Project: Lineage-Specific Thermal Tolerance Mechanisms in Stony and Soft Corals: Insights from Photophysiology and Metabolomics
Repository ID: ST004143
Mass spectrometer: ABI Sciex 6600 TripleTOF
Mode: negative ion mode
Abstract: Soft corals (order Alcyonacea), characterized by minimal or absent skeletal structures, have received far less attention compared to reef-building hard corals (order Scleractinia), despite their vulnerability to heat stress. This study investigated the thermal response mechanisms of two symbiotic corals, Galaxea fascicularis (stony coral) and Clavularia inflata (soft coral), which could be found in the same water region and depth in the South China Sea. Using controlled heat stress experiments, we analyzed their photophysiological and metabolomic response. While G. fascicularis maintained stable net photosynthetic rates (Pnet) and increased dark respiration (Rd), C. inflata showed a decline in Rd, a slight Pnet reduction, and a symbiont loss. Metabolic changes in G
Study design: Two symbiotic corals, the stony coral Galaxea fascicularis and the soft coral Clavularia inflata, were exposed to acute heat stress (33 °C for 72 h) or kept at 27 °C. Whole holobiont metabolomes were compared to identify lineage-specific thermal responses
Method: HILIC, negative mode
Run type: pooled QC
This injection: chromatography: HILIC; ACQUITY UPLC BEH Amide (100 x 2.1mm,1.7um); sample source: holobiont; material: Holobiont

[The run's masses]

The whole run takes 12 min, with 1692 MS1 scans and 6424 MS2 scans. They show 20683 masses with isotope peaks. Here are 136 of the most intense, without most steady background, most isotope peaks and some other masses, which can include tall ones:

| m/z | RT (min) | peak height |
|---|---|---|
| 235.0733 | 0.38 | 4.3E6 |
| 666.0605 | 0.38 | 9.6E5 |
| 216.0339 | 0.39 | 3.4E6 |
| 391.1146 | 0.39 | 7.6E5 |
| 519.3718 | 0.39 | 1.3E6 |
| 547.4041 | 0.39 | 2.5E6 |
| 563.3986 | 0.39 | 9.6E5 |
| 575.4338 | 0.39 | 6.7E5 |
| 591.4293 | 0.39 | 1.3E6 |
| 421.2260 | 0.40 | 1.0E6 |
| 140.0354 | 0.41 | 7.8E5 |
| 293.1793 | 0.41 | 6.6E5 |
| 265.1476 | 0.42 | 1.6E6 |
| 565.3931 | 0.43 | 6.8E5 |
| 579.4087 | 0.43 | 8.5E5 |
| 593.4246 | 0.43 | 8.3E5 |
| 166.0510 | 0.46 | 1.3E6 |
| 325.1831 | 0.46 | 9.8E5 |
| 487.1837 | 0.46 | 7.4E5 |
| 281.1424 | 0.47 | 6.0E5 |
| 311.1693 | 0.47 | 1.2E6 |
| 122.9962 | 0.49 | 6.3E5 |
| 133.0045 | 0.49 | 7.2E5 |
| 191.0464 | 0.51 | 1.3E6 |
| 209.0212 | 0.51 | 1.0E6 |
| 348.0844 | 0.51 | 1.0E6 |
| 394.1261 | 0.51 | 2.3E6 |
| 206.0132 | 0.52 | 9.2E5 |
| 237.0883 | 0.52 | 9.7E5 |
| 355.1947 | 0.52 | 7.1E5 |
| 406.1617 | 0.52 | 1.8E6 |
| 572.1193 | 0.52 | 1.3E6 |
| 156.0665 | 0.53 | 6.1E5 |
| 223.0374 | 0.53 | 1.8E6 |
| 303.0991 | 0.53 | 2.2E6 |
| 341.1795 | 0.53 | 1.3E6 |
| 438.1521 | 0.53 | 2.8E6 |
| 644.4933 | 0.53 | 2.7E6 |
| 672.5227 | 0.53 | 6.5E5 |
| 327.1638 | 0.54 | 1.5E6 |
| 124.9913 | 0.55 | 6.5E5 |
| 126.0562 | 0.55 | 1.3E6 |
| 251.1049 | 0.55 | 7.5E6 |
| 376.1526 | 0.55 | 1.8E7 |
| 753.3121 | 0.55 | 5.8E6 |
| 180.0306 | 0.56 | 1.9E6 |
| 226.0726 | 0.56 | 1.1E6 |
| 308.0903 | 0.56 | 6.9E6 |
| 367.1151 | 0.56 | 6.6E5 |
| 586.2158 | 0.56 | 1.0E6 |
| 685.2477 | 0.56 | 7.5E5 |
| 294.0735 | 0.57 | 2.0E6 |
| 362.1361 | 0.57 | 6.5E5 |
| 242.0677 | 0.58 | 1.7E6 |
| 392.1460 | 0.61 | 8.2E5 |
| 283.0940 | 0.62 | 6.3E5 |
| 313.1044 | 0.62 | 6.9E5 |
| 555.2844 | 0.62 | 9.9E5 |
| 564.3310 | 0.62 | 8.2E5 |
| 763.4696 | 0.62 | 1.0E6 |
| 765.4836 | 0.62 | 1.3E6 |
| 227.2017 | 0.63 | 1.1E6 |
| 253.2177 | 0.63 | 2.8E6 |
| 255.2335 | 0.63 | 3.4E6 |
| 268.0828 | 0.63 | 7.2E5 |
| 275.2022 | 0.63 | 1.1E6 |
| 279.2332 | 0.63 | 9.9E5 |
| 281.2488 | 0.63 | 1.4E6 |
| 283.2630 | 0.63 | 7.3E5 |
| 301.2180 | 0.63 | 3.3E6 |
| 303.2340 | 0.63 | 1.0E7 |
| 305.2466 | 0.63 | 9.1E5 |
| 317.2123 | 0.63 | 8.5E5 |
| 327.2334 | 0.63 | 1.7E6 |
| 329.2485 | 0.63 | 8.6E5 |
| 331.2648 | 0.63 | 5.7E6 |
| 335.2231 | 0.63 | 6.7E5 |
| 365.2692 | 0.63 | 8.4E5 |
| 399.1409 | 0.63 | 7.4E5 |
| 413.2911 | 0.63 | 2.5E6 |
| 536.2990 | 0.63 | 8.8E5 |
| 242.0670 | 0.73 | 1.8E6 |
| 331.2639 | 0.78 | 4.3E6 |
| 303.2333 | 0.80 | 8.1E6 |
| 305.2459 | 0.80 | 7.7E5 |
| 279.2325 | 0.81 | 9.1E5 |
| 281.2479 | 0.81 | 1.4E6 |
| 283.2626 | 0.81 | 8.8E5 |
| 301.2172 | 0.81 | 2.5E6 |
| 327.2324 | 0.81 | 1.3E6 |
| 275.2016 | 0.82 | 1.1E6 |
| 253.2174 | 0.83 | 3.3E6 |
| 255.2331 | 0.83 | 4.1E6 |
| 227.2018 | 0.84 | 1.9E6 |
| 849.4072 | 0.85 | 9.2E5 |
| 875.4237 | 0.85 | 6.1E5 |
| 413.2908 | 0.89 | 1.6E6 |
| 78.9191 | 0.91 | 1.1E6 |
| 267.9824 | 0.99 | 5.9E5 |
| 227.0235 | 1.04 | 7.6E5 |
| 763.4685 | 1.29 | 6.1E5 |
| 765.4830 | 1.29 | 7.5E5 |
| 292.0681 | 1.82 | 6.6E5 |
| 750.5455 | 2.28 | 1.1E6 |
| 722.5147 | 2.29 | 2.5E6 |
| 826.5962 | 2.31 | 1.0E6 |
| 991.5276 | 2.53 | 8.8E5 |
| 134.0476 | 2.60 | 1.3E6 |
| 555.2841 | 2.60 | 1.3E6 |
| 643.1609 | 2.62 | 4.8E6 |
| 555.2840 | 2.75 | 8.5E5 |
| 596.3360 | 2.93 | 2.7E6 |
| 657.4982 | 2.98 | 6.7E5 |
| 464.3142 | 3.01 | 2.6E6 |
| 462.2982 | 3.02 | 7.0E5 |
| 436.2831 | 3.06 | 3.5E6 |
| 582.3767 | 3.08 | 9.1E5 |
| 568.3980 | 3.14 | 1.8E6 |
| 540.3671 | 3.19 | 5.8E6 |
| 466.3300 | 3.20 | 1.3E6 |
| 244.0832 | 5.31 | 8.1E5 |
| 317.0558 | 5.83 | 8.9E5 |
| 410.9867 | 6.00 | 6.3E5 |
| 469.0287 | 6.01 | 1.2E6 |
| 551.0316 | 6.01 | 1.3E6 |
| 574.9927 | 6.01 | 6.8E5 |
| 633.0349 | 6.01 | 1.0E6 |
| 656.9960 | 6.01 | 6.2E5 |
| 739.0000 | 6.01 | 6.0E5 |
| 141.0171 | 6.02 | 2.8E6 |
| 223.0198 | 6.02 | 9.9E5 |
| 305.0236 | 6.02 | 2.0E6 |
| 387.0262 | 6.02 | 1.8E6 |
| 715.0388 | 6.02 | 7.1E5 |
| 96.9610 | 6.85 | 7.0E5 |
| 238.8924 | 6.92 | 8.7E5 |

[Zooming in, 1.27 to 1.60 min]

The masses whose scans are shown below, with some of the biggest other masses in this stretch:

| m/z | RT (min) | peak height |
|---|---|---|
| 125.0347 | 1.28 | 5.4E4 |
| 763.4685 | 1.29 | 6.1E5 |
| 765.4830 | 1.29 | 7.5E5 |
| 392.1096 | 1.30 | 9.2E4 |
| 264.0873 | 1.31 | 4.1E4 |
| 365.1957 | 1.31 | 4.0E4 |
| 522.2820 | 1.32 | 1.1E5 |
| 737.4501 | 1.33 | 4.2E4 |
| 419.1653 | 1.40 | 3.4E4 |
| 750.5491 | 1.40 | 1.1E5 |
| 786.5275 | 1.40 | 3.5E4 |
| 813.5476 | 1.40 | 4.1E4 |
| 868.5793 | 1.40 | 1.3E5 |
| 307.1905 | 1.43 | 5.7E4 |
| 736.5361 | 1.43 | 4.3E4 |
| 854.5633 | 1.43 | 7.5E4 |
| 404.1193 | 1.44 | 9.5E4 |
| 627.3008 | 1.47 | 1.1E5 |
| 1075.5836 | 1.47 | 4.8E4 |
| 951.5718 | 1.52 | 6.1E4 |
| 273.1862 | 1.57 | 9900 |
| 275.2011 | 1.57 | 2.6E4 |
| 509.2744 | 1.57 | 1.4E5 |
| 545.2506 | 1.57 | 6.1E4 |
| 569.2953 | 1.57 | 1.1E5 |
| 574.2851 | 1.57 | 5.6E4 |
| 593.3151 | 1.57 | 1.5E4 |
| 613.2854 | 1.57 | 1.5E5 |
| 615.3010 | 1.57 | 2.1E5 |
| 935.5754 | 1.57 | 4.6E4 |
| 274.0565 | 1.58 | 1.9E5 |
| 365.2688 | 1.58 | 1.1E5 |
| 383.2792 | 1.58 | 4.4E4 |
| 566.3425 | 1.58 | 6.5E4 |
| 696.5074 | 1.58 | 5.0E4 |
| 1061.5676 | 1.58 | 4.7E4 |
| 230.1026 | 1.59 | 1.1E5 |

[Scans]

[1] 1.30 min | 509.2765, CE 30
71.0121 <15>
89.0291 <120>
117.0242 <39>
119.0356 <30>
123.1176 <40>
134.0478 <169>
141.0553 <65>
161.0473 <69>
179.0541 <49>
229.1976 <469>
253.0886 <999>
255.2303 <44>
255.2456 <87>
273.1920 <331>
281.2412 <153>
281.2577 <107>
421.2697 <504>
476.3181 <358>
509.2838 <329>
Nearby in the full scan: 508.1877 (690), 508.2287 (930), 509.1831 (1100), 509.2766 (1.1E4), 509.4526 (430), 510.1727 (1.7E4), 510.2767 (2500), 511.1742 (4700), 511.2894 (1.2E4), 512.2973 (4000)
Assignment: Ion formula probably C27H41O9-. A better scan would help confirm this.

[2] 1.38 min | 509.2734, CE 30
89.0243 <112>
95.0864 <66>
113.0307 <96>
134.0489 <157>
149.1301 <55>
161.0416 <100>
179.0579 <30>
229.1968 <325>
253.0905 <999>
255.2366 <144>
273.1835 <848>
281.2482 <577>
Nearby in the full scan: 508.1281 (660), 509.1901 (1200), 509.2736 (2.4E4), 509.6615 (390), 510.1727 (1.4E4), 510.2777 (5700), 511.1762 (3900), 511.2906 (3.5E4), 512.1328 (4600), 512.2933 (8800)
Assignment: Likely the lipid MGMG 18:5 (C27H42O9, [M-H]-).
Peak formulas, by exact mass:
281.2482: C18H33O2-
273.1835: C18H25O2-
253.0905: C9H17O8-
229.1968: C17H25-
95.0864: C7H11-
89.0243: C3H5O3-

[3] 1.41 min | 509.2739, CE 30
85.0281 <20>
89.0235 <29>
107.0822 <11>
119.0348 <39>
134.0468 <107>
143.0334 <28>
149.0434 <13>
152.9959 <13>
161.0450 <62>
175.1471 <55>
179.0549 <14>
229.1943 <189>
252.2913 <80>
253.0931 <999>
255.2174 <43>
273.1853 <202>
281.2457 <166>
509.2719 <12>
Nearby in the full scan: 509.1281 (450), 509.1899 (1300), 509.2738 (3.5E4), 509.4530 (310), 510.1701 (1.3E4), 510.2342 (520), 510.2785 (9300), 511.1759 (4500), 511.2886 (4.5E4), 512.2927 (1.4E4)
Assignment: Likely the lipid MGMG 18:5 (C27H42O9, [M-H]-).
Peak formulas, by exact mass:
509.2719: precursor
281.2457: C18H33O2-
273.1853: C18H25O2-
253.0931: C9H17O8-
229.1943: C17H25-
175.1471: C13H19-
161.0450: C6H9O5-

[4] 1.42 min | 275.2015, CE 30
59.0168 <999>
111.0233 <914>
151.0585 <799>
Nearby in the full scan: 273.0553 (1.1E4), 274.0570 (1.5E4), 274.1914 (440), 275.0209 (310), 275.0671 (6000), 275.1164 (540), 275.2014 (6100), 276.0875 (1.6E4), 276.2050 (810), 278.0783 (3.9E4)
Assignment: Ion formula probably C18H27O2-. A better scan would help confirm this. Much of the strong signal is not assigned to this ion. The spectrum may be mixed.

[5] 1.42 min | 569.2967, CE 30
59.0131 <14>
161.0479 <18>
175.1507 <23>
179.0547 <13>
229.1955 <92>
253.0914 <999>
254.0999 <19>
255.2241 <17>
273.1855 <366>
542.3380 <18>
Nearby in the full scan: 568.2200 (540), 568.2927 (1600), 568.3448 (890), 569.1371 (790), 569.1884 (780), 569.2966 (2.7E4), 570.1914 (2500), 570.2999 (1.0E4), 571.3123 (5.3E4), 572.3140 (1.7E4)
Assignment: Comes out with scan 2, and together they fit one molecule, C27H42O9, as [M-H]- there and [M+CH3COO]- here. So this ion is probably C29H45O11-.
Peak formulas, by exact mass:
273.1855: C18H25O2-
253.0914: C9H17O8-
229.1955: C17H25-

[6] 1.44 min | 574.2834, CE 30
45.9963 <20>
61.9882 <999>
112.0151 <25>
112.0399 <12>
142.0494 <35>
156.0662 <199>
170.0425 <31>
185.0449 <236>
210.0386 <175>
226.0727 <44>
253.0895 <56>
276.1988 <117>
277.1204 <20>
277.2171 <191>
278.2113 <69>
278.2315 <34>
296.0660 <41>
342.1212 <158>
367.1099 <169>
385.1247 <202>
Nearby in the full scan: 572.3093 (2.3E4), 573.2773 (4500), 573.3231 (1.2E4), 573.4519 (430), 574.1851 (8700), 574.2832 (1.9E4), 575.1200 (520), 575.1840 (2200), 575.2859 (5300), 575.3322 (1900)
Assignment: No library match. Ranked ion formulas (unconfirmed): C27H44NO12- 0.32.

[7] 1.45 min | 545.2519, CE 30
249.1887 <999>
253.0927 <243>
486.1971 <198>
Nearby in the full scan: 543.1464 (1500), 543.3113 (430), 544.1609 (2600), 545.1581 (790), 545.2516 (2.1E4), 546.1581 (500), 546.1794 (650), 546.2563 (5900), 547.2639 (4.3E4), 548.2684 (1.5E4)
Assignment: Appears at about the same time as scan 2, and together they fit one molecule, C27H42O9, as [M-H]- there and [M+Cl]- here. The ion is then C27H42ClO9-.

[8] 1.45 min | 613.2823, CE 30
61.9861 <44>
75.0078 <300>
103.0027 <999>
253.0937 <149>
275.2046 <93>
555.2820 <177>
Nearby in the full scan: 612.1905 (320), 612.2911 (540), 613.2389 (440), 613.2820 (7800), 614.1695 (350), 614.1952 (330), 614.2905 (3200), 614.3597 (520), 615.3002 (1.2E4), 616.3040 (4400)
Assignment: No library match. Ranked ion formulas (unconfirmed): C34H45O8S- 0.16. By mass alone: 103.0027 C3H3O4-, 75.0078 C2H3O3-.

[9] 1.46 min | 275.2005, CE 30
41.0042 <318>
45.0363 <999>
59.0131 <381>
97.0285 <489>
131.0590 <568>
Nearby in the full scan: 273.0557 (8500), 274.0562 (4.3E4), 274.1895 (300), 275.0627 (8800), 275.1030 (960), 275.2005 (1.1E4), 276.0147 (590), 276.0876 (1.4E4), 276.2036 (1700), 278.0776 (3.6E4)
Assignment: Ion formula probably C18H27O2-. A better scan would help confirm this. Much of the strong signal is not assigned to this ion.

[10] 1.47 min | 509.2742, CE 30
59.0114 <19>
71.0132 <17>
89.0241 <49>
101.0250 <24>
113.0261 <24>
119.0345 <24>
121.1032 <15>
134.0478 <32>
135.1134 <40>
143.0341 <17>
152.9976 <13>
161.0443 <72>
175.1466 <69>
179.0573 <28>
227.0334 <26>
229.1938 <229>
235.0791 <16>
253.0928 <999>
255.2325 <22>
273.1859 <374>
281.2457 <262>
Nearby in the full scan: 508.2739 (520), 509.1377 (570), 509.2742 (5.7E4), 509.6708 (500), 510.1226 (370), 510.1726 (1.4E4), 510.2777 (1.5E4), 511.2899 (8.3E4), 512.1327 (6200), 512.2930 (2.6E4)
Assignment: Likely the lipid MGMG 18:5 (C27H42O9, [M-H]-).
Peak formulas, by exact mass:
281.2457: C18H33O2-
273.1859: C18H25O2-
253.0928: C9H17O8-
229.1938: C17H25-
161.0443: C6H9O5-
89.0241: C3H5O3-

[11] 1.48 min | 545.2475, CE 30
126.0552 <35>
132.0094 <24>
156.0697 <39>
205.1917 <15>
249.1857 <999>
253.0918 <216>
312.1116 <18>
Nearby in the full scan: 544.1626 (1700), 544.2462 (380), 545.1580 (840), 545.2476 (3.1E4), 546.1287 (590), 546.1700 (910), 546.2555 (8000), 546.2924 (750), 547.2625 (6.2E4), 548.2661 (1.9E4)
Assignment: Elutes with scan 2, and the two masses fit one molecule, C27H42O9, as [M-H]- there and [M+Cl]- here. Tentatively the lipid MGMG 18:5 (C27H42O9, [M+Cl]-). Another ion of the same compound would help confirm this.
Peak formulas, by exact mass:
253.0918: C9H17O8-
249.1857: C16H25O2-

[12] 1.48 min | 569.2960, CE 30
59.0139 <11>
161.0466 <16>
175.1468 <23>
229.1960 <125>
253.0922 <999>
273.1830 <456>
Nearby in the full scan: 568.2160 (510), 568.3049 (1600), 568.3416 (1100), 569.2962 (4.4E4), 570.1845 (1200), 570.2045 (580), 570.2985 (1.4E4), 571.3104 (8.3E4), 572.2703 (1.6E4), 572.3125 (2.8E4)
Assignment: Appears at about the same time as scan 2, and the two masses fit one molecule, C27H42O9, as [M-H]- there and [M+CH3COO]- here. Tentatively the lipid MGMG 18:5 (C27H42O9, [M+CH3COO]-).
Peak formulas, by exact mass:
273.1830: C18H25O2-
253.0922: C9H17O8-
229.1960: C17H25-

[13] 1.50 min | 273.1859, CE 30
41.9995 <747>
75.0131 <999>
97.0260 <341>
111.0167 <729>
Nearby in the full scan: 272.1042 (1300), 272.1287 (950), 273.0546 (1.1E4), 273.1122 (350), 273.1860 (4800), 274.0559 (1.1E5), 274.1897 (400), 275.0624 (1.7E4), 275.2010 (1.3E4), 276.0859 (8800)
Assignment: Comes out with scan 3, whose fragments include this mass, so it may be a piece formed before the scan. Going by this scan only: Ion formula probably C18H25O2-. Another ion of the same compound would help confirm this. Much of the strong signal is not assigned to this ion. The spectrum may be mixed.

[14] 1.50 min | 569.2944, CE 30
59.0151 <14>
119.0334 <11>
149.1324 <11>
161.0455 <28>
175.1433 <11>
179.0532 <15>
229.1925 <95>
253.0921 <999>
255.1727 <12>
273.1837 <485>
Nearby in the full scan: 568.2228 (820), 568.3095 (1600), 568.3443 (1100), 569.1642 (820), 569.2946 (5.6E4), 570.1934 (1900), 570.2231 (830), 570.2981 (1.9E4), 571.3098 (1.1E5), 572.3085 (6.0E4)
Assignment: Elutes with scan 2, and the two masses fit one molecule, C27H42O9, as [M-H]- there and [M+CH3COO]- here. Tentatively the lipid MGMG 18:5 (C27H42O9, [M+CH3COO]-).
Peak formulas, by exact mass:
273.1837: C18H25O2-
253.0921: C9H17O8-

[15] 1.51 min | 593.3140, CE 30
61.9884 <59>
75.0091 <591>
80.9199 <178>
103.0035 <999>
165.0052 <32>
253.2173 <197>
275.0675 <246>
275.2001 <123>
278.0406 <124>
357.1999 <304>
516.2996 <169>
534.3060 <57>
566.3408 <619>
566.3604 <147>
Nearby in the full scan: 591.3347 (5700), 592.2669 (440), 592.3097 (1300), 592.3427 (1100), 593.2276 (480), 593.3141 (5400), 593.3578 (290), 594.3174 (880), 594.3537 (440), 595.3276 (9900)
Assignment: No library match. Formula: undetermined. By mass alone: 103.0035 C3H3O4-, 75.0091 C2H3O3-.

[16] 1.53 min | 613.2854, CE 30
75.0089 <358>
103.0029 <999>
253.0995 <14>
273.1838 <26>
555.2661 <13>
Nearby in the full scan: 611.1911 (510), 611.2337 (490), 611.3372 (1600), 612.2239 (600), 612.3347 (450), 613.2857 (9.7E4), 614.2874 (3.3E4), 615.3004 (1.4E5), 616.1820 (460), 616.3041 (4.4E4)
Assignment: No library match. Ranked ion formulas (unconfirmed): C30H45O13- 0.67. The first would be C30H46O13 as [M-H]-. Assuming C30H45O13-: assigned ions: 103.0029 C3H3O4-, 75.0089 C2H3O3-.

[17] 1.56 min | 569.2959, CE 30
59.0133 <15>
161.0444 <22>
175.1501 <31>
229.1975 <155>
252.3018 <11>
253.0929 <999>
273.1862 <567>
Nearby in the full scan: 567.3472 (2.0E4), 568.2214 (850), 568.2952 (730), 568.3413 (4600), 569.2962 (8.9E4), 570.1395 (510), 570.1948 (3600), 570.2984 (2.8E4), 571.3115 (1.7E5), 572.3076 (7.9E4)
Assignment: Comes out with scan 2, and together they fit one molecule, C27H42O9, as [M-H]- there and [M+CH3COO]- here. Tentatively the lipid MGMG 18:5 (C27H42O9, [M+CH3COO]-).
Peak formulas, by exact mass:
273.1862: C18H25O2-
253.0929: C9H17O8-
229.1975: C17H25-

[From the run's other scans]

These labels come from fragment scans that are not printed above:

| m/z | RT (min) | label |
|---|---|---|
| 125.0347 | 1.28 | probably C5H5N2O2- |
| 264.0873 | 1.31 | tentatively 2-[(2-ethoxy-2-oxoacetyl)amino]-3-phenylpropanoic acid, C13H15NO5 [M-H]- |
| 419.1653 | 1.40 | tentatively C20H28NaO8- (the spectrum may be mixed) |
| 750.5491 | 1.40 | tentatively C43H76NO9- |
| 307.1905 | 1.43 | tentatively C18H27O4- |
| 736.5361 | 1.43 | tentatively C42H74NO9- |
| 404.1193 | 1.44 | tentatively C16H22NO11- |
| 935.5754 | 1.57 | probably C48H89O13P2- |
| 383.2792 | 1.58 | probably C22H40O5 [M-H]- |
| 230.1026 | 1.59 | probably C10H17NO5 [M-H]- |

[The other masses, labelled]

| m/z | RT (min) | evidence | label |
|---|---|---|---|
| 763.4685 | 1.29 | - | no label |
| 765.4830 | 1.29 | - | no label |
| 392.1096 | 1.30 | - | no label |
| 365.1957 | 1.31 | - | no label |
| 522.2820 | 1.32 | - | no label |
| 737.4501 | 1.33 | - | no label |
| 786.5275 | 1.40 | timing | probably [M+Cl]- of the molecule that gives 750.5491 (tentatively C43H77NO9) |
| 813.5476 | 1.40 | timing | probably [M+NO3]- of the molecule that gives 750.5491 (tentatively C43H77NO9) |
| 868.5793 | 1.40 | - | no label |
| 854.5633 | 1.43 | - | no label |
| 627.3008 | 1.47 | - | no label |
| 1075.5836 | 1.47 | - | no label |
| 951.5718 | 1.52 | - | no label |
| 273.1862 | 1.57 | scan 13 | tentatively C18H25O2- (the spectrum may be mixed) |
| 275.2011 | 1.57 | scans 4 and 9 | tentatively C18H27O2- (the spectrum may be mixed) |
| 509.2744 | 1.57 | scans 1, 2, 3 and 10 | likely MGMG 18:5, C27H42O9 [M-H]- |
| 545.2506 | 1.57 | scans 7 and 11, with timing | probably [M+Cl]- of the molecule that gives 509.2744 (likely MGMG 18:5) |
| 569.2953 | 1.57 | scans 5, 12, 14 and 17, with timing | probably [M+CH3COO]- of the molecule that gives 509.2744 (likely MGMG 18:5) |
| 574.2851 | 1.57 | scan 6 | no label |
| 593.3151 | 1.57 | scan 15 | no label |
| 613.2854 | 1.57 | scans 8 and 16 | no label |
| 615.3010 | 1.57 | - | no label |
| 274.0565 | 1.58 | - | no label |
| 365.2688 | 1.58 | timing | probably [M-H-H2O]- of the molecule that gives 383.2792 (C22H40O5) |
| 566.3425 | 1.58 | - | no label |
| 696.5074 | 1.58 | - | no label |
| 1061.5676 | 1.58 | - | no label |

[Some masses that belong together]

- At 1.40 min, 3 masses probably come from one molecule, C43H77NO9: 750.5491 [M-H]-, 786.5275 [M+Cl]- and 813.5476 [M+NO3]-.
- At 1.57 min, 3 masses probably come from one molecule, likely MGMG 18:5 (C27H42O9): 509.2744 [M-H]-, 569.2953 [M+CH3COO]- and 545.2506 [M+Cl]-.
- At 1.58 min, 2 masses probably come from one molecule, C22H40O5: 383.2792 [M-H]- and 365.2688 [M-H-H2O]-.